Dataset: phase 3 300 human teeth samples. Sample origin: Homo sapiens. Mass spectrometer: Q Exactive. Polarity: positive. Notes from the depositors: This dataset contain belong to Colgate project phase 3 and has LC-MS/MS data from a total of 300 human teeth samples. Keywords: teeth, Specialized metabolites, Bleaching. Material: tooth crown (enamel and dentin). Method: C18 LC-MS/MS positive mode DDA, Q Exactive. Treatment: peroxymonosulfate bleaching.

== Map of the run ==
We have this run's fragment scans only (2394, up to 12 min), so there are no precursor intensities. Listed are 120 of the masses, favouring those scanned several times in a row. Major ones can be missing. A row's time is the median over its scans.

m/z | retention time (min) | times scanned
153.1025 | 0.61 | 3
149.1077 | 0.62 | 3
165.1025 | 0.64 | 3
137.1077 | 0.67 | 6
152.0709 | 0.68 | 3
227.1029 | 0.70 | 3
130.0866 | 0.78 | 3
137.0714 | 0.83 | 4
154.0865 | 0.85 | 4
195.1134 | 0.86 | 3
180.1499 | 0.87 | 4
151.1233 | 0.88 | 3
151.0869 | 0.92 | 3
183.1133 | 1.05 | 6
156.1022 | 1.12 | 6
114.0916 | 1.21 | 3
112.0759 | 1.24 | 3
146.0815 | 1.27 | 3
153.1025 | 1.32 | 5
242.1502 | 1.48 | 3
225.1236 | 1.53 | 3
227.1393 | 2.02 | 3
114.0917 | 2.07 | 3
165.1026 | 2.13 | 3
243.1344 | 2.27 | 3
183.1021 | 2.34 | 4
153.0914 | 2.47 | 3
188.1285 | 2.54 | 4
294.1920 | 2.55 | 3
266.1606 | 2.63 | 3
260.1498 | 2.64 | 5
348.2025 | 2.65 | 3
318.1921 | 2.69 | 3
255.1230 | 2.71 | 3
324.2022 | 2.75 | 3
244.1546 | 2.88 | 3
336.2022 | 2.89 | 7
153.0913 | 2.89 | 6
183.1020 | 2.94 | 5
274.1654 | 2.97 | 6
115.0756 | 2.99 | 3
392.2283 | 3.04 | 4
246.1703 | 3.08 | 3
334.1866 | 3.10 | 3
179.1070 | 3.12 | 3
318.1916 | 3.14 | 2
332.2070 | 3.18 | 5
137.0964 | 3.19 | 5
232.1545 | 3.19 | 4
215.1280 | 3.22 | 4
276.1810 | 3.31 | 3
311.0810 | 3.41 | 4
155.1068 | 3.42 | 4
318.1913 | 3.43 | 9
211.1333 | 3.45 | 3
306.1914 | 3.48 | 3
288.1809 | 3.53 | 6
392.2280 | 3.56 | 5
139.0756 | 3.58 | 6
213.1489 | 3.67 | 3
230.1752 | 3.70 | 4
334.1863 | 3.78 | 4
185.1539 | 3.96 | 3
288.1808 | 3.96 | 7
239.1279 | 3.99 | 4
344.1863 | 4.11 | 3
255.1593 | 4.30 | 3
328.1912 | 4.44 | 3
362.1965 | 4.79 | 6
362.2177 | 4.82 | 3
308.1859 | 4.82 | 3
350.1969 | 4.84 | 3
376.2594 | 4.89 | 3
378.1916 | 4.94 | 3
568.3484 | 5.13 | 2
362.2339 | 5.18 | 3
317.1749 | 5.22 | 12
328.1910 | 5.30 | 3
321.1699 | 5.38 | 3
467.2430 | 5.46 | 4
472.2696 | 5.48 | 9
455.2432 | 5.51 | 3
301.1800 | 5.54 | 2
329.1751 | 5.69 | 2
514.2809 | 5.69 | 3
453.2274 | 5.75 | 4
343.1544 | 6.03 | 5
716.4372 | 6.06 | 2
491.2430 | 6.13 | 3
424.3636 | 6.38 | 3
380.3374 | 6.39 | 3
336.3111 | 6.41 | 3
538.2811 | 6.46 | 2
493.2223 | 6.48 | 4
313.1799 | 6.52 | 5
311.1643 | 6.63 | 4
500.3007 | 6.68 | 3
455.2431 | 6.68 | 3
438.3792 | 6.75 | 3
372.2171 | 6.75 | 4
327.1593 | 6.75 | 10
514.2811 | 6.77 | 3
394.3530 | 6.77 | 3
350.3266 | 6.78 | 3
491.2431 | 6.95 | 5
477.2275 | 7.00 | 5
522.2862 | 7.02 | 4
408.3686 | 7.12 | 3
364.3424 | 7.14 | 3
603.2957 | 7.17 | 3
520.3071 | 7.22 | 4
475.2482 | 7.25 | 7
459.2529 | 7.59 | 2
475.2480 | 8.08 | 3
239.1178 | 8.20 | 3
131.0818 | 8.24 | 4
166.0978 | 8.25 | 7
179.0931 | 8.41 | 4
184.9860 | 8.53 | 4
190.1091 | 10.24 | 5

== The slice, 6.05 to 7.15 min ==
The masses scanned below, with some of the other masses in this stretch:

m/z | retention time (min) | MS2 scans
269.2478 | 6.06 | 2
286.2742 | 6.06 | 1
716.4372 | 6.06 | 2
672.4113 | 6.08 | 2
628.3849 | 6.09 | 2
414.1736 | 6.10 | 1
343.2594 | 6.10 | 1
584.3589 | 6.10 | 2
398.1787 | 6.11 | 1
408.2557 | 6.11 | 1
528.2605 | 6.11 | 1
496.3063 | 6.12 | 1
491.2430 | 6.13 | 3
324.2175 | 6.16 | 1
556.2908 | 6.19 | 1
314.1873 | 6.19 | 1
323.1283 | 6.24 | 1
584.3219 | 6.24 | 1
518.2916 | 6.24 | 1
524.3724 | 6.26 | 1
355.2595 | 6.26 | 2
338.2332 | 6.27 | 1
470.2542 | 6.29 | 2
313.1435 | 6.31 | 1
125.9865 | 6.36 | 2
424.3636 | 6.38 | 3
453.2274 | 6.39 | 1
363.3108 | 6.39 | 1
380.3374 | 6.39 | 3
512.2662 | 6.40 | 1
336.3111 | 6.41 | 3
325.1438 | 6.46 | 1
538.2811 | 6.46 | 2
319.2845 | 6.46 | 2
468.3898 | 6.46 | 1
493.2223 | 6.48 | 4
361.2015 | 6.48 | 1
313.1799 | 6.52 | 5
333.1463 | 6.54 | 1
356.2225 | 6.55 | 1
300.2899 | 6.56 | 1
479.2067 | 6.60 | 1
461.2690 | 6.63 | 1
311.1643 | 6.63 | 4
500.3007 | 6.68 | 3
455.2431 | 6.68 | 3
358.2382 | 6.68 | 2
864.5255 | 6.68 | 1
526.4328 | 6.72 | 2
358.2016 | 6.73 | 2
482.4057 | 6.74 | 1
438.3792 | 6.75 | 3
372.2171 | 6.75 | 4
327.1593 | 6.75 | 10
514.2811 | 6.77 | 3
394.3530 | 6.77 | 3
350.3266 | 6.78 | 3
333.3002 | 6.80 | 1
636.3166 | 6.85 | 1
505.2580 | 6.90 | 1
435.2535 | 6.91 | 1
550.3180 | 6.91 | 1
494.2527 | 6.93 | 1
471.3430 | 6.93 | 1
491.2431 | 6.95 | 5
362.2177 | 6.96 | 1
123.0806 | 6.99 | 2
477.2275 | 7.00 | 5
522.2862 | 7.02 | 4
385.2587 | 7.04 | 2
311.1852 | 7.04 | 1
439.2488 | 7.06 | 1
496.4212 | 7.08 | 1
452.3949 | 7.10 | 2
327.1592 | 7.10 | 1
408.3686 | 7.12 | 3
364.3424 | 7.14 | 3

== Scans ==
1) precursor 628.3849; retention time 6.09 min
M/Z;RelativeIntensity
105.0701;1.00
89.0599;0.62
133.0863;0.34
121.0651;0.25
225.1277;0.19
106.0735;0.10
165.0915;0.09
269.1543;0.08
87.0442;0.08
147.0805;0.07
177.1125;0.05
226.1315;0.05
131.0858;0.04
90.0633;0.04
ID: Best ion formula, uncertain: C36H54NO8+. A better scan would help confirm this. Estimated probability 0.76.
Peak formulas, by exact mass:
269.1543: C18H21O2+
225.1277: C16H17O+
165.0915: C10H13O2+
147.0805: C10H11O+
131.0858: C10H11+
121.0651: C8H9O+
105.0701: C8H9+
87.0442: C4H7O2+

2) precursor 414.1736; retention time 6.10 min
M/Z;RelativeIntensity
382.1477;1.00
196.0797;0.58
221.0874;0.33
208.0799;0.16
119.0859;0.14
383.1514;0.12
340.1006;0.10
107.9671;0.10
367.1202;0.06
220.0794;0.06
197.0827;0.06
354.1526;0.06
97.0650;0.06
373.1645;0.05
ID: Best ion formula, uncertain: C23H28NO4S+. Estimated probability 0.55.
Peak formulas, by exact mass:
382.1477: C22H24NO3S+
354.1526: C21H24NO2S+
340.1006: C19H18NO3S+
221.0874: C12H15NOS+•
220.0794: C12H14NOS+
208.0799: C11H14NOS+
196.0797: C10H14NOS+
119.0859: C9H11+
97.0650: C6H9O+

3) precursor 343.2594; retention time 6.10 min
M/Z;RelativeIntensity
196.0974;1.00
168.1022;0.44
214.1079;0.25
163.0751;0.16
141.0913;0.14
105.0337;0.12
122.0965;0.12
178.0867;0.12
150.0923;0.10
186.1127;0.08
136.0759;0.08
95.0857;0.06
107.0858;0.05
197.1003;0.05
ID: Likely formula C18H31NO4 ([M+NH4]+, ion C18H35N2O4+). Estimated probability 0.98.
Peak formulas, by exact mass:
214.1079: C10H16NO4+
186.1127: C9H16NO3+
178.0867: C10H12NO2+
168.1022: C9H14NO2+
163.0751: C10H11O2+
150.0923: C9H12NO+
141.0913: C8H13O2+
136.0759: C8H10NO+
122.0965: C8H12N+
107.0858: C8H11+
105.0337: C7H5O+
95.0857: C7H11+

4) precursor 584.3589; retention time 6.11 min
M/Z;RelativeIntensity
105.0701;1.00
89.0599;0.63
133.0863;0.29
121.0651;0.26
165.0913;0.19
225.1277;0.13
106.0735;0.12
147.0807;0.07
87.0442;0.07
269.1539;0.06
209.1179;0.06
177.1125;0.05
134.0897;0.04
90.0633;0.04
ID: Low-mass fragments fit 133.0863 C6H13O3+, 121.0651 C8H9O+, 105.0701 C8H9+, 89.0599 C4H9O2+, 87.0442 C4H7O2+. Possible markers: 133.0863 (polyethylene glycol unit), 89.0599 (polyethylene glycol unit). No formula scored well. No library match.

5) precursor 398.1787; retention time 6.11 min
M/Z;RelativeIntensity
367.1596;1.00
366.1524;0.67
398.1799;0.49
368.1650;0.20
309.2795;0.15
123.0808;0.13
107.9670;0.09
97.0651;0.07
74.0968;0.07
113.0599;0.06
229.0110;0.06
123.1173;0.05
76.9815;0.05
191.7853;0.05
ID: Best formula C23H27NO3S as [M+H]+; not identified further.
Peak formulas, by exact mass:
398.1799: precursor
367.1596: C22H25NO2S+•
366.1524: C22H24NO2S+
123.1173: C9H15+
113.0599: C6H9O2+
97.0651: C6H9O+
74.0968: C4H12N+

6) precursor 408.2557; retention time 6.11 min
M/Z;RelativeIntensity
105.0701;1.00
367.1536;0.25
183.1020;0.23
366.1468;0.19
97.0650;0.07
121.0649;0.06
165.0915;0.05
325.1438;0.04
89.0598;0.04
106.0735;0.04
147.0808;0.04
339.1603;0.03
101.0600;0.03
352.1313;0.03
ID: Best ion formula, uncertain: C26H34NO3+. Estimated probability 0.84.
Peak formulas, by exact mass:
183.1020: C10H15O3+
165.0915: C10H13O2+
121.0649: C8H9O+
105.0701: C8H9+
97.0650: C6H9O+

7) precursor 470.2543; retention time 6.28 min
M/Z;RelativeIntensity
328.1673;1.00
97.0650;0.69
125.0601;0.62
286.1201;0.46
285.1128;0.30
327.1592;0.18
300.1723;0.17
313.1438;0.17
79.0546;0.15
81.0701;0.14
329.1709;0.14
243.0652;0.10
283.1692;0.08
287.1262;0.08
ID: Likely formula C27H32O6 ([M+NH4]+, ion C27H36NO6+). Estimated probability 0.90.
Peak formulas, by exact mass:
328.1673: C20H24O4+•
327.1592: C20H23O4+
313.1438: C19H21O4+
300.1723: C19H24O3+•
286.1201: C17H18O4+•
285.1128: C17H17O4+
283.1692: C19H23O2+
243.0652: C14H11O4+
125.0601: C7H9O2+
97.0650: C6H9O+
81.0701: C6H9+
79.0546: C6H7+

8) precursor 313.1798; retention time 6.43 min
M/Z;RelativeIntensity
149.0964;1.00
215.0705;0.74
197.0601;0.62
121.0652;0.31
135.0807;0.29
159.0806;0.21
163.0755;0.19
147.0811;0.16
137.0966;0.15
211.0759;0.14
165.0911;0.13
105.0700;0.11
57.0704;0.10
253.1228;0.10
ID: Ion formula C20H25O3+; adduct and structure open. Estimated probability 0.99.
Peak formulas, by exact mass:
253.1228: C17H17O2+
215.0705: C13H11O3+
211.0759: C14H11O2+
197.0601: C13H9O2+
165.0911: C10H13O2+
163.0755: C10H11O2+
159.0806: C11H11O+
149.0964: C10H13O+
147.0811: C10H11O+
137.0966: C9H13O+
135.0807: C9H11O+
121.0652: C8H9O+
105.0700: C8H9+
57.0704: C4H9+

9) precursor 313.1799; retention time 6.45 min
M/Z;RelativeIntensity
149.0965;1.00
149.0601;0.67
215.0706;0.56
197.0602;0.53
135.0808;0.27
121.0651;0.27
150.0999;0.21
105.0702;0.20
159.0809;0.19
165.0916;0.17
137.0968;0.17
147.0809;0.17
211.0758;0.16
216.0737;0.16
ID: Likely formula C20H24O3 ([M+H]+, ion C20H25O3+). Estimated probability 0.95.
Peak formulas, by exact mass:
215.0706: C13H11O3+
211.0758: C14H11O2+
197.0602: C13H9O2+
165.0916: C10H13O2+
159.0809: C11H11O+
149.0965: C10H13O+
149.0601: C9H9O2+
147.0809: C10H11O+
137.0968: C9H13O+
135.0808: C9H11O+
121.0651: C8H9O+
105.0702: C8H9+

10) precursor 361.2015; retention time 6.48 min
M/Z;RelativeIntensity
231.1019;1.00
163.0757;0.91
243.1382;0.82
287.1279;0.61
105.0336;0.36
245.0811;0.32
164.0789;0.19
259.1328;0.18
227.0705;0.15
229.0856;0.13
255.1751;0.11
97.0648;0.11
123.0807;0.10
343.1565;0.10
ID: Likely formula C21H28O5 ([M+H]+, ion C21H29O5+). Estimated probability 0.94.
Peak formulas, by exact mass:
287.1279: C17H19O4+
259.1328: C16H19O3+
255.1751: C18H23O+
245.0811: C14H13O4+
243.1382: C16H19O2+
231.1019: C14H15O3+
229.0856: C14H13O3+
163.0757: C10H11O2+
105.0336: C7H5O+
97.0648: C6H9O+

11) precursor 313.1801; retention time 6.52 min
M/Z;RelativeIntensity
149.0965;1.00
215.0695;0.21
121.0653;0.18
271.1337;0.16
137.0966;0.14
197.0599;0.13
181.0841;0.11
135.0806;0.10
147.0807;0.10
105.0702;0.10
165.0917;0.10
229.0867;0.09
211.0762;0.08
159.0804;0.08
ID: Likely formula C20H24O3 ([M+H]+, ion C20H25O3+). Estimated probability 0.91.
Peak formulas, by exact mass:
271.1337: C17H19O3+
229.0867: C14H13O3+
211.0762: C14H11O2+
197.0599: C13H9O2+
165.0917: C10H13O2+
159.0804: C11H11O+
149.0965: C10H13O+
147.0807: C10H11O+
137.0966: C9H13O+
135.0806: C9H11O+
121.0653: C8H9O+
105.0702: C8H9+

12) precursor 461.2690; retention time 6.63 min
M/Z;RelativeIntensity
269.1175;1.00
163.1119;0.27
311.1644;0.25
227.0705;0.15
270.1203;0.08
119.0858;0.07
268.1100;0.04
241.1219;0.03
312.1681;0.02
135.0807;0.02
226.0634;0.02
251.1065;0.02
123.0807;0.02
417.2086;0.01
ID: Best ion formula, uncertain: C30H37O4+. Estimated probability 0.85.
Peak formulas, by exact mass:
311.1644: C20H23O3+
269.1175: C17H17O3+
227.0705: C14H11O3+
163.1119: C11H15O+
119.0858: C9H11+

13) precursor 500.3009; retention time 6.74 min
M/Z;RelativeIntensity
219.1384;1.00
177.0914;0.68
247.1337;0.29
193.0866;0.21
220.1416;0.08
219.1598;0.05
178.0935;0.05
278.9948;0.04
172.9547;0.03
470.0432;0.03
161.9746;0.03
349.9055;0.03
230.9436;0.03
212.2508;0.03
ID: Best ion formula, uncertain: C29H42NO6+. Estimated probability 0.62.
Peak formulas, by exact mass:
247.1337: C15H19O3+
219.1598: C11H23O4+
219.1384: C14H19O2+
193.0866: C11H13O3+
177.0914: C11H13O2+

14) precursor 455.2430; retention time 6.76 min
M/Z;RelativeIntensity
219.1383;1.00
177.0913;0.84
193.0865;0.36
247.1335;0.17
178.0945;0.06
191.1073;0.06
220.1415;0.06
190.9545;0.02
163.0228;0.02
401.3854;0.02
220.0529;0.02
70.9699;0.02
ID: Best ion formula, uncertain: C27H35O6+. Estimated probability 0.62.
Peak formulas, by exact mass:
247.1335: C15H19O3+
219.1383: C14H19O2+
193.0865: C11H13O3+
191.1073: C12H15O2+
177.0913: C11H13O2+

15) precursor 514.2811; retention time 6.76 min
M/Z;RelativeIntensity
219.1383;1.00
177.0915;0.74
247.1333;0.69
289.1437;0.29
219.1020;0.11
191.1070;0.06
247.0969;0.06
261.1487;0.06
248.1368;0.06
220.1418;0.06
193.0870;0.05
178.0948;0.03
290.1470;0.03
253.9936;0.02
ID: Best ion formula, uncertain: C29H40NO7+. Estimated probability 0.60.
Candidates for C29H36O7 [M+NH4]+, with the chance of each:
CCCc1c(OCCCOc2ccc(C(C)=O)c(O)c2CC2CC2)ccc2c1OC(C(=O)OC)CC2 (0.04)
C=CCc1c(OCCCOc2ccc3c(c2CCC)OC(C(=O)OC)CC3)ccc(C(C)=O)c1OC (0.04)
CCCc1c(OCCCOc2ccc(C(C)=O)c(OC)c2CC2CC2)ccc2c1OC(C(=O)O)CC2 (0.03)
none of these (0.89)
Peak formulas, by exact mass:
289.1437: C17H21O4+
261.1487: C16H21O3+
247.1333: C15H19O3+
247.0969: C14H15O4+
219.1383: C14H19O2+
219.1020: C13H15O3+
193.0870: C11H13O3+
191.1070: C12H15O2+
177.0915: C11H13O2+

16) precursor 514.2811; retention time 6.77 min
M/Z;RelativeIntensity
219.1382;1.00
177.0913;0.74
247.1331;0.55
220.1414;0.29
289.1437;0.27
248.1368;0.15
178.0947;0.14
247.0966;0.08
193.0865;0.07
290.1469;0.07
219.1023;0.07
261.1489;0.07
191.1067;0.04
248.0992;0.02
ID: Likely C=C(C)C(=O)OCCOCCOc1ccc(C(C)(C)c2ccc(OCCOC(=O)C(=C)C)cc2)cc1 or a close isomer (C29H36O7, [M+NH4]+). A better scan would help confirm this. Estimated probability 0.80.
Candidates for C29H36O7 [M+NH4]+, with the chance of each:
C=C(C)C(=O)OCCOCCOc1ccc(C(C)(C)c2ccc(OCCOC(=O)C(=C)C)cc2)cc1 (0.36)
none of these (0.64)
Peak formulas, by exact mass:
289.1437: C17H21O4+
261.1489: C16H21O3+
247.1331: C15H19O3+
247.0966: C14H15O4+
219.1382: C14H19O2+
219.1023: C13H15O3+
193.0865: C11H13O3+
191.1067: C12H15O2+
177.0913: C11H13O2+

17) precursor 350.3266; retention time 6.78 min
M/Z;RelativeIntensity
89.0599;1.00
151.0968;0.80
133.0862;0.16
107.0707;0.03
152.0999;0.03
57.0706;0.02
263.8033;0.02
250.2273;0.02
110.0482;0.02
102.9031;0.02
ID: [M+NH4]+ of C19H40O4; a weak lead is 2-[2-(2-tridecoxyethoxy)ethoxy]ethanol, CCCCCCCCCCCCCOCCOCCOCCO or something close to it. Estimated probability 0.50.
Peak formulas, by exact mass:
151.0968: C6H15O4+

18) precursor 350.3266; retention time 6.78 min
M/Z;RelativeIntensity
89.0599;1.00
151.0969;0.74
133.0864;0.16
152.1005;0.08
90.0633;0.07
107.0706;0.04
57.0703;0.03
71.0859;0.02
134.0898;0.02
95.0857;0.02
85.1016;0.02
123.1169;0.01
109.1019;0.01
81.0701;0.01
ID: [M+NH4]+ of C19H40O4; a weak lead is 2-[2-(2-tridecoxyethoxy)ethoxy]ethanol, CCCCCCCCCCCCCOCCOCCOCCO or something close to it. Estimated probability 0.50.
Peak formulas, by exact mass:
151.0969: C6H15O4+

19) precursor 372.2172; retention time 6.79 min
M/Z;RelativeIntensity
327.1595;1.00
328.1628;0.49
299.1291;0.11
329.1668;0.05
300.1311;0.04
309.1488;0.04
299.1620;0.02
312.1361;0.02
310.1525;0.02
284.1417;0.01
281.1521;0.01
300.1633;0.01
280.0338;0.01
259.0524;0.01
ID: Best ion formula, uncertain: C22H30NO4+. Estimated probability 0.69.
Peak formulas, by exact mass:
327.1595: C20H23O4+
309.1488: C20H21O3+
299.1291: C18H19O4+

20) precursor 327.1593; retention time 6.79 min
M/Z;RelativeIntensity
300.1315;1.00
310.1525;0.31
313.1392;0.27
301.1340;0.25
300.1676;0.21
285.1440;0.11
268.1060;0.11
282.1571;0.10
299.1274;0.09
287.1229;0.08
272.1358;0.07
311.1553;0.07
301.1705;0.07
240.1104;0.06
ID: Reads as metal adduct ion. Estimated probability 0.55.

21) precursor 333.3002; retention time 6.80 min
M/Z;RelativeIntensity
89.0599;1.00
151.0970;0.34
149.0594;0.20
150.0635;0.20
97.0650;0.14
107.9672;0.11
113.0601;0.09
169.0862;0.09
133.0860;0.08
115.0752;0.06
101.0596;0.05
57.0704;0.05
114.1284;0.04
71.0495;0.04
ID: Appears at about the same time as scan 17, and together they fit one molecule, C19H40O4, as [M+NH4]+ there and [M+H]+ here. [M+H]+ of C19H40O4; a weak lead is 2-[2-(2-tridecoxyethoxy)ethoxy]ethanol, CCCCCCCCCCCCCOCCOCCOCCO or something close to it. Estimated probability 0.66.
Peak formulas, by exact mass:
151.0970: C6H15O4+
115.0752: C6H11O2+
113.0601: C6H9O2+
101.0596: C5H9O2+
97.0650: C6H9O+
71.0495: C4H7O+
57.0704: C4H9+

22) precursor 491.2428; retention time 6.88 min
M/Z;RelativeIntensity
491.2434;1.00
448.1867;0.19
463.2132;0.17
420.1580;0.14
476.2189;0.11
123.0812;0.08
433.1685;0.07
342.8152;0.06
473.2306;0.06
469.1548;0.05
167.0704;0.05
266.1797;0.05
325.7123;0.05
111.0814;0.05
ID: Losses from the precursor: C2H4 to 463.2132. No formula scored well. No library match.

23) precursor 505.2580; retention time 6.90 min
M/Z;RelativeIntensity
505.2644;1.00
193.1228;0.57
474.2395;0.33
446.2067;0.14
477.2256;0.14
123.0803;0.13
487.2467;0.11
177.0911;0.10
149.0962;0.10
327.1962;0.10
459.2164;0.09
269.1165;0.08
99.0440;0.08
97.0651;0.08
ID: Losses from the precursor: C2H6O to 459.2164. Low-mass fragments fit 149.0962 C10H13O+, 99.0440 C5H7O2+, 97.0651 C6H9O+. No formula scored well. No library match.

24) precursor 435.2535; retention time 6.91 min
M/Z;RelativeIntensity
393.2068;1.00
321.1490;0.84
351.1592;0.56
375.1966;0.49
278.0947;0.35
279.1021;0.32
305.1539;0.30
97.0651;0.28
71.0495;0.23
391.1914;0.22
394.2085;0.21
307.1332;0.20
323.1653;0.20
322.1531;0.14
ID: Best ion formula, uncertain: C28H35O4+. Estimated probability 0.85.
Peak formulas, by exact mass:
393.2068: C25H29O4+
391.1914: C25H27O4+
375.1966: C25H27O3+
351.1592: C22H23O4+
323.1653: C21H23O3+
321.1490: C21H21O3+
307.1332: C20H19O3+
305.1539: C21H21O2+
279.1021: C18H15O3+
278.0947: C18H14O3+•
97.0651: C6H9O+
71.0495: C4H7O+

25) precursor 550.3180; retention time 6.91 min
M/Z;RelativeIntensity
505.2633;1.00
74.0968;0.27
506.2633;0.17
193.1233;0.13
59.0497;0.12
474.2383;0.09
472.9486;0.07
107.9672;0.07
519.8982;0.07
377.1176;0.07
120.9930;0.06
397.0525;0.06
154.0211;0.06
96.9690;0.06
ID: Low-mass fragments fit 74.0968 C4H12N+, 59.0497 C3H7O+. No formula scored well. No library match.

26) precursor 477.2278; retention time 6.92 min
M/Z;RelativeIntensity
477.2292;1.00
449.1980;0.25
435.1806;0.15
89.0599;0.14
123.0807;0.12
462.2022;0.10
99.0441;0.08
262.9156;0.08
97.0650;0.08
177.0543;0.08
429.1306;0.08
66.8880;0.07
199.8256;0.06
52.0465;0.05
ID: Losses from the precursor: C2H4 to 449.1980, C3H6 to 435.1806. Candidate ion formulas, none certain: C29H33O6+, score 0.58. If C29H33O6+: assigned product ions: 449.1980 C27H29O6+, 435.1806 C26H27O6+, 177.0543 C10H9O3+, 99.0441 C5H7O2+, 97.0650 C6H9O+. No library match.

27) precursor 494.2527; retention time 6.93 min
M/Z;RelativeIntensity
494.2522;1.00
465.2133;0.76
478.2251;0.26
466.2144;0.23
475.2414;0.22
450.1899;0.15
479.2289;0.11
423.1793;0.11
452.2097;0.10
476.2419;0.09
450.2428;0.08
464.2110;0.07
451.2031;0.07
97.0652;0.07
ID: Low-mass fragments fit 97.0652 C6H9O+. No formula scored well. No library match.

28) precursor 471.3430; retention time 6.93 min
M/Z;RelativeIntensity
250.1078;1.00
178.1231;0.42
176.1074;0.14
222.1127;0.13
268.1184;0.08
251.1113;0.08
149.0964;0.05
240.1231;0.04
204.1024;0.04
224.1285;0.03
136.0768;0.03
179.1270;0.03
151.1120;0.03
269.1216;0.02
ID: Best ion formula, uncertain: C25H47N2O6+. This ion alone may not settle the call. Estimated probability 0.66.
Peak formulas, by exact mass:
250.1078: C13H16NO4+
240.1231: C12H18NO4+
222.1127: C12H16NO3+
178.1231: C11H16NO+
176.1074: C11H14NO+
149.0964: C10H13O+

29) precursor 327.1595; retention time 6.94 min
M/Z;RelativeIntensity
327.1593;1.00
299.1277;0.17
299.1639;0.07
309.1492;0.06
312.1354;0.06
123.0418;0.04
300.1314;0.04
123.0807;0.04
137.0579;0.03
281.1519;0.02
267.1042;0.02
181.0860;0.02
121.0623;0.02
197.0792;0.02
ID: Likely formula C20H22O4 ([M+H]+, ion C20H23O4+). Estimated probability 0.88.
Candidates for C20H22O4 [M+H]+, with the chance of each:
Uncinatone, CC1=C(C)C2=CC(=O)c3c(O)c4c(c(O)c3C2(C)CC1)OC(C)C4 (0.10)
none of these (0.90)
Peak formulas, by exact mass:
327.1593: precursor
312.1354: C19H20O4+•
309.1492: C20H21O3+
299.1639: C19H23O3+
299.1277: C18H19O4+
181.0860: C10H13O3+

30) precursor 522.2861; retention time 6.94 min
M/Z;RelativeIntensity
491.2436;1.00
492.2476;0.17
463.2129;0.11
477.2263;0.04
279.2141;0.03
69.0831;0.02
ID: Losses from the precursor: CH5N to 491.2436, C3H9N to 463.2129. Candidate ion formulas, none certain: C31H40NO6+, score 0.31. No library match.

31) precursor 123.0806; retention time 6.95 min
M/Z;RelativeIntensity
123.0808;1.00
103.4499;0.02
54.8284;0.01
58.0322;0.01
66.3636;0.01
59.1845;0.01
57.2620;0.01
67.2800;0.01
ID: Ion formula C8H11O+; adduct and structure open. A better scan would help confirm this.

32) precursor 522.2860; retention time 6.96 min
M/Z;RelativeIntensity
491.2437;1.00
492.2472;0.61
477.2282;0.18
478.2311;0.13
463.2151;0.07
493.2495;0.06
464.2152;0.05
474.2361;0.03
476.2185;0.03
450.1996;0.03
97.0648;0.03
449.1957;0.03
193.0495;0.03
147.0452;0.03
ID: Losses from the precursor: CH5N to 491.2437, C2H7N to 477.2282. No formula scored well. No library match.

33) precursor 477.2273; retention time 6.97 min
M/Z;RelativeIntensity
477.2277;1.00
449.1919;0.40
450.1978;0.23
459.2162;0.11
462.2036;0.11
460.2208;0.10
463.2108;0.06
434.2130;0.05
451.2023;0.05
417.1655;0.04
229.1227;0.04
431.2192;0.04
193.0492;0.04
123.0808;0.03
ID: Losses from the precursor: H2O to 459.2162. No formula scored well. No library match.

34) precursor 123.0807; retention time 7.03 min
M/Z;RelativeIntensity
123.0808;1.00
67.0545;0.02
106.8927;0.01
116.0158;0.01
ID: Ion formula C8H11O+; adduct and structure open. May be an in-source fragment.

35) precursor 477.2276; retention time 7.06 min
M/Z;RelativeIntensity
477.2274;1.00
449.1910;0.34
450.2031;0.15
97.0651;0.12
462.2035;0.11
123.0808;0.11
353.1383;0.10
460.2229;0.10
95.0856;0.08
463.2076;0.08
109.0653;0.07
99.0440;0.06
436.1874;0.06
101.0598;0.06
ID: Low-mass fragments fit 109.0653 C7H9O+, 101.0598 C5H9O2+, 99.0440 C5H7O2+, 97.0651 C6H9O+, 95.0856 C7H11+. No formula scored well. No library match.

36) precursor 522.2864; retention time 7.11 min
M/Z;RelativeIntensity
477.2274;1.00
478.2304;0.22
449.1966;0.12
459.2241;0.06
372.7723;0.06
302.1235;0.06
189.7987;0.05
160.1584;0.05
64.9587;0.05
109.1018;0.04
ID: Candidate ion formulas, none certain: C31H40NO6+, score 0.36. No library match.

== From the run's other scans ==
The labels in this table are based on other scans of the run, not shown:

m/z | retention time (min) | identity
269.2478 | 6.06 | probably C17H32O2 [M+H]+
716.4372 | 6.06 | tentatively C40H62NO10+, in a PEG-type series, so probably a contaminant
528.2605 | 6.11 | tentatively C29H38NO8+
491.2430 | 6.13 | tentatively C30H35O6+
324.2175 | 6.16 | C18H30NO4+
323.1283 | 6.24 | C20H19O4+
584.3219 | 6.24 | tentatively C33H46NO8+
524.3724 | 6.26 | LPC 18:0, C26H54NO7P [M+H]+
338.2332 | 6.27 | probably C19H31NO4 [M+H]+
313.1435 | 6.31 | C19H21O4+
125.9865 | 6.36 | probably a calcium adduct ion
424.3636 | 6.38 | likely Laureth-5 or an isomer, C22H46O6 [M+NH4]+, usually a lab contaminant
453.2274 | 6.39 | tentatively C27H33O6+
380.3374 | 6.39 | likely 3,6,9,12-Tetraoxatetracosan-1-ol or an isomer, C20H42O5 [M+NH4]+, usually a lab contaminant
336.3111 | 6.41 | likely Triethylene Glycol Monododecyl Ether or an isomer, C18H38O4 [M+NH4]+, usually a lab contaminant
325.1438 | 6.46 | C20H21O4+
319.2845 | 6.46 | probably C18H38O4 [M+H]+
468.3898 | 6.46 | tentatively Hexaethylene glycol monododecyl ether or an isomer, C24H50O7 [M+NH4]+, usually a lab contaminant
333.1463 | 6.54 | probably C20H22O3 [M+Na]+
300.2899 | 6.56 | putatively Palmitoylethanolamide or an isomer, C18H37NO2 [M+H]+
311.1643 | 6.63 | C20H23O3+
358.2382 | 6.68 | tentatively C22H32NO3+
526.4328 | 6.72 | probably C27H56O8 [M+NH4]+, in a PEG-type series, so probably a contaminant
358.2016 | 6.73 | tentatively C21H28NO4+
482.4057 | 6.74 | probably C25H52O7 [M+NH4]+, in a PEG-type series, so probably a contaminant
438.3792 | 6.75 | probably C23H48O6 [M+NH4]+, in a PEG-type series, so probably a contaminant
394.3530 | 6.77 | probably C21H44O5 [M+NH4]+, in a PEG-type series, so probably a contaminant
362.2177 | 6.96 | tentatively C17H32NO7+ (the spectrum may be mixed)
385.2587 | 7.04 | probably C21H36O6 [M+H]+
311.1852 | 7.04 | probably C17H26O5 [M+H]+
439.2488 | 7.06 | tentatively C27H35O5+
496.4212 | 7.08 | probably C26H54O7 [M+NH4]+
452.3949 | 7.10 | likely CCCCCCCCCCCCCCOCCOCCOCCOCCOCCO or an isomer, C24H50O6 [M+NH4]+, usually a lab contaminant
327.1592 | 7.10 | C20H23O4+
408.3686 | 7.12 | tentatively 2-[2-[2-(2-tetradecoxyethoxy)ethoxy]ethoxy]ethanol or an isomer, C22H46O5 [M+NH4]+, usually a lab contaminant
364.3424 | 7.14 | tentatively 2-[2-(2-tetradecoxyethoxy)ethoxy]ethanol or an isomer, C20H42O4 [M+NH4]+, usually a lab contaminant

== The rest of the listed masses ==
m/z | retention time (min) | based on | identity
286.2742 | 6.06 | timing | probably [M+NH4]+ of the molecule that gives 269.2478 (C17H32O2)
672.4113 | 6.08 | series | likely an ethoxylated polymer, one of a series 44.026 Da apart in neutral mass
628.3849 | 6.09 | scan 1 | tentatively C36H54NO8+, in a PEG-type series, so probably a contaminant
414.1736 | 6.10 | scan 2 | tentatively C23H28NO4S+
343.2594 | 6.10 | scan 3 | probably C18H31NO4 [M+NH4]+
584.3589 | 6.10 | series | likely an ethoxylated polymer, one of a series 44.026 Da apart in neutral mass
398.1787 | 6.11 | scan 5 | probably C23H27NO3S [M+H]+
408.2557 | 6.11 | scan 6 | tentatively C26H34NO3+
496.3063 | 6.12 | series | likely an ethoxylated polymer, one of a series 44.026 Da apart in neutral mass
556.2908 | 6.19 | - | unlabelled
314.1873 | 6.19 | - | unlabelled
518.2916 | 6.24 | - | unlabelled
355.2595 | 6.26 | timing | probably [M+NH4]+ of the molecule that gives 338.2332 (C19H31NO4)
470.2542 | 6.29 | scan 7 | probably C27H32O6 [M+NH4]+
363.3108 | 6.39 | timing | probably [M+H]+ of the molecule that gives 380.3374 (likely 3,6,9,12-Tetraoxatetracosan-1-ol or an isomer), usually a lab contaminant
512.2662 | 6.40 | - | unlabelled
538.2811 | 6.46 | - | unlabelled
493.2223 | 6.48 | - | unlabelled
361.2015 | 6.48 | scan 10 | probably C21H28O5 [M+H]+
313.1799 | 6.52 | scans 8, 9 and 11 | probably C20H24O3 [M+H]+
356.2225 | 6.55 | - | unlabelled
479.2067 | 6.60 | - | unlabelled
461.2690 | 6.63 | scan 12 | tentatively C30H37O4+
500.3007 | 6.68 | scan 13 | tentatively C29H42NO6+
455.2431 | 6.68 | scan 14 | tentatively C27H35O6+
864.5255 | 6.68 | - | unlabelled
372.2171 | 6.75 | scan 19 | tentatively C22H30NO4+
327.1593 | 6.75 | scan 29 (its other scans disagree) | probably C20H22O4 [M+H]+
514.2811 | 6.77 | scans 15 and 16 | likely C=C(C)C(=O)OCCOCCOc1ccc(C(C)(C)c2ccc(OCCOC(=O)C(=C)C)cc2)cc1 or an isomer, C29H36O7 [M+NH4]+, usually a lab contaminant
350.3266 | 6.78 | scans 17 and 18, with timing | probably [M+NH4]+ of the molecule that gives 333.3002 (tentatively 2-[2-(2-tridecoxyethoxy)ethoxy]ethanol or an isomer), usually a lab contaminant
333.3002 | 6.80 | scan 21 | tentatively 2-[2-(2-tridecoxyethoxy)ethoxy]ethanol or an isomer, C19H40O4 [M+H]+, usually a lab contaminant
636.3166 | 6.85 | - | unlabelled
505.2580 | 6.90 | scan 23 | unlabelled
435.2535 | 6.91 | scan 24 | tentatively C28H35O4+
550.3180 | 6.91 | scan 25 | unlabelled
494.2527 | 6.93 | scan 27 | unlabelled
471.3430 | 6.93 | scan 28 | tentatively C25H47N2O6+
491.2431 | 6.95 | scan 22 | unlabelled
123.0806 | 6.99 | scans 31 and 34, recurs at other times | probably C8H11O+ (perhaps background, or a peak's tail)
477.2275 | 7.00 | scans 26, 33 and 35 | unlabelled
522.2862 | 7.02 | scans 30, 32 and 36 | unlabelled

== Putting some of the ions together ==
- At 6.06 min, 2 masses probably come from one molecule, C17H32O2: 269.2478 [M+H]+ and 286.2742 [M+NH4]+.
- At 6.27 min, 2 masses probably come from one molecule, C19H31NO4: 338.2332 [M+H]+ and 355.2595 [M+NH4]+.
- At 6.39 min, 2 masses probably come from one molecule, likely 3,6,9,12-Tetraoxatetracosan-1-ol or an isomer (C20H42O5), usually a lab contaminant: 380.3374 [M+NH4]+ and 363.3108 [M+H]+.
- At 6.80 min, 2 masses probably come from one molecule, tentatively 2-[2-(2-tridecoxyethoxy)ethoxy]ethanol or an isomer (C19H40O4), usually a lab contaminant: 333.3002 [M+H]+ and 350.3266 [M+NH4]+.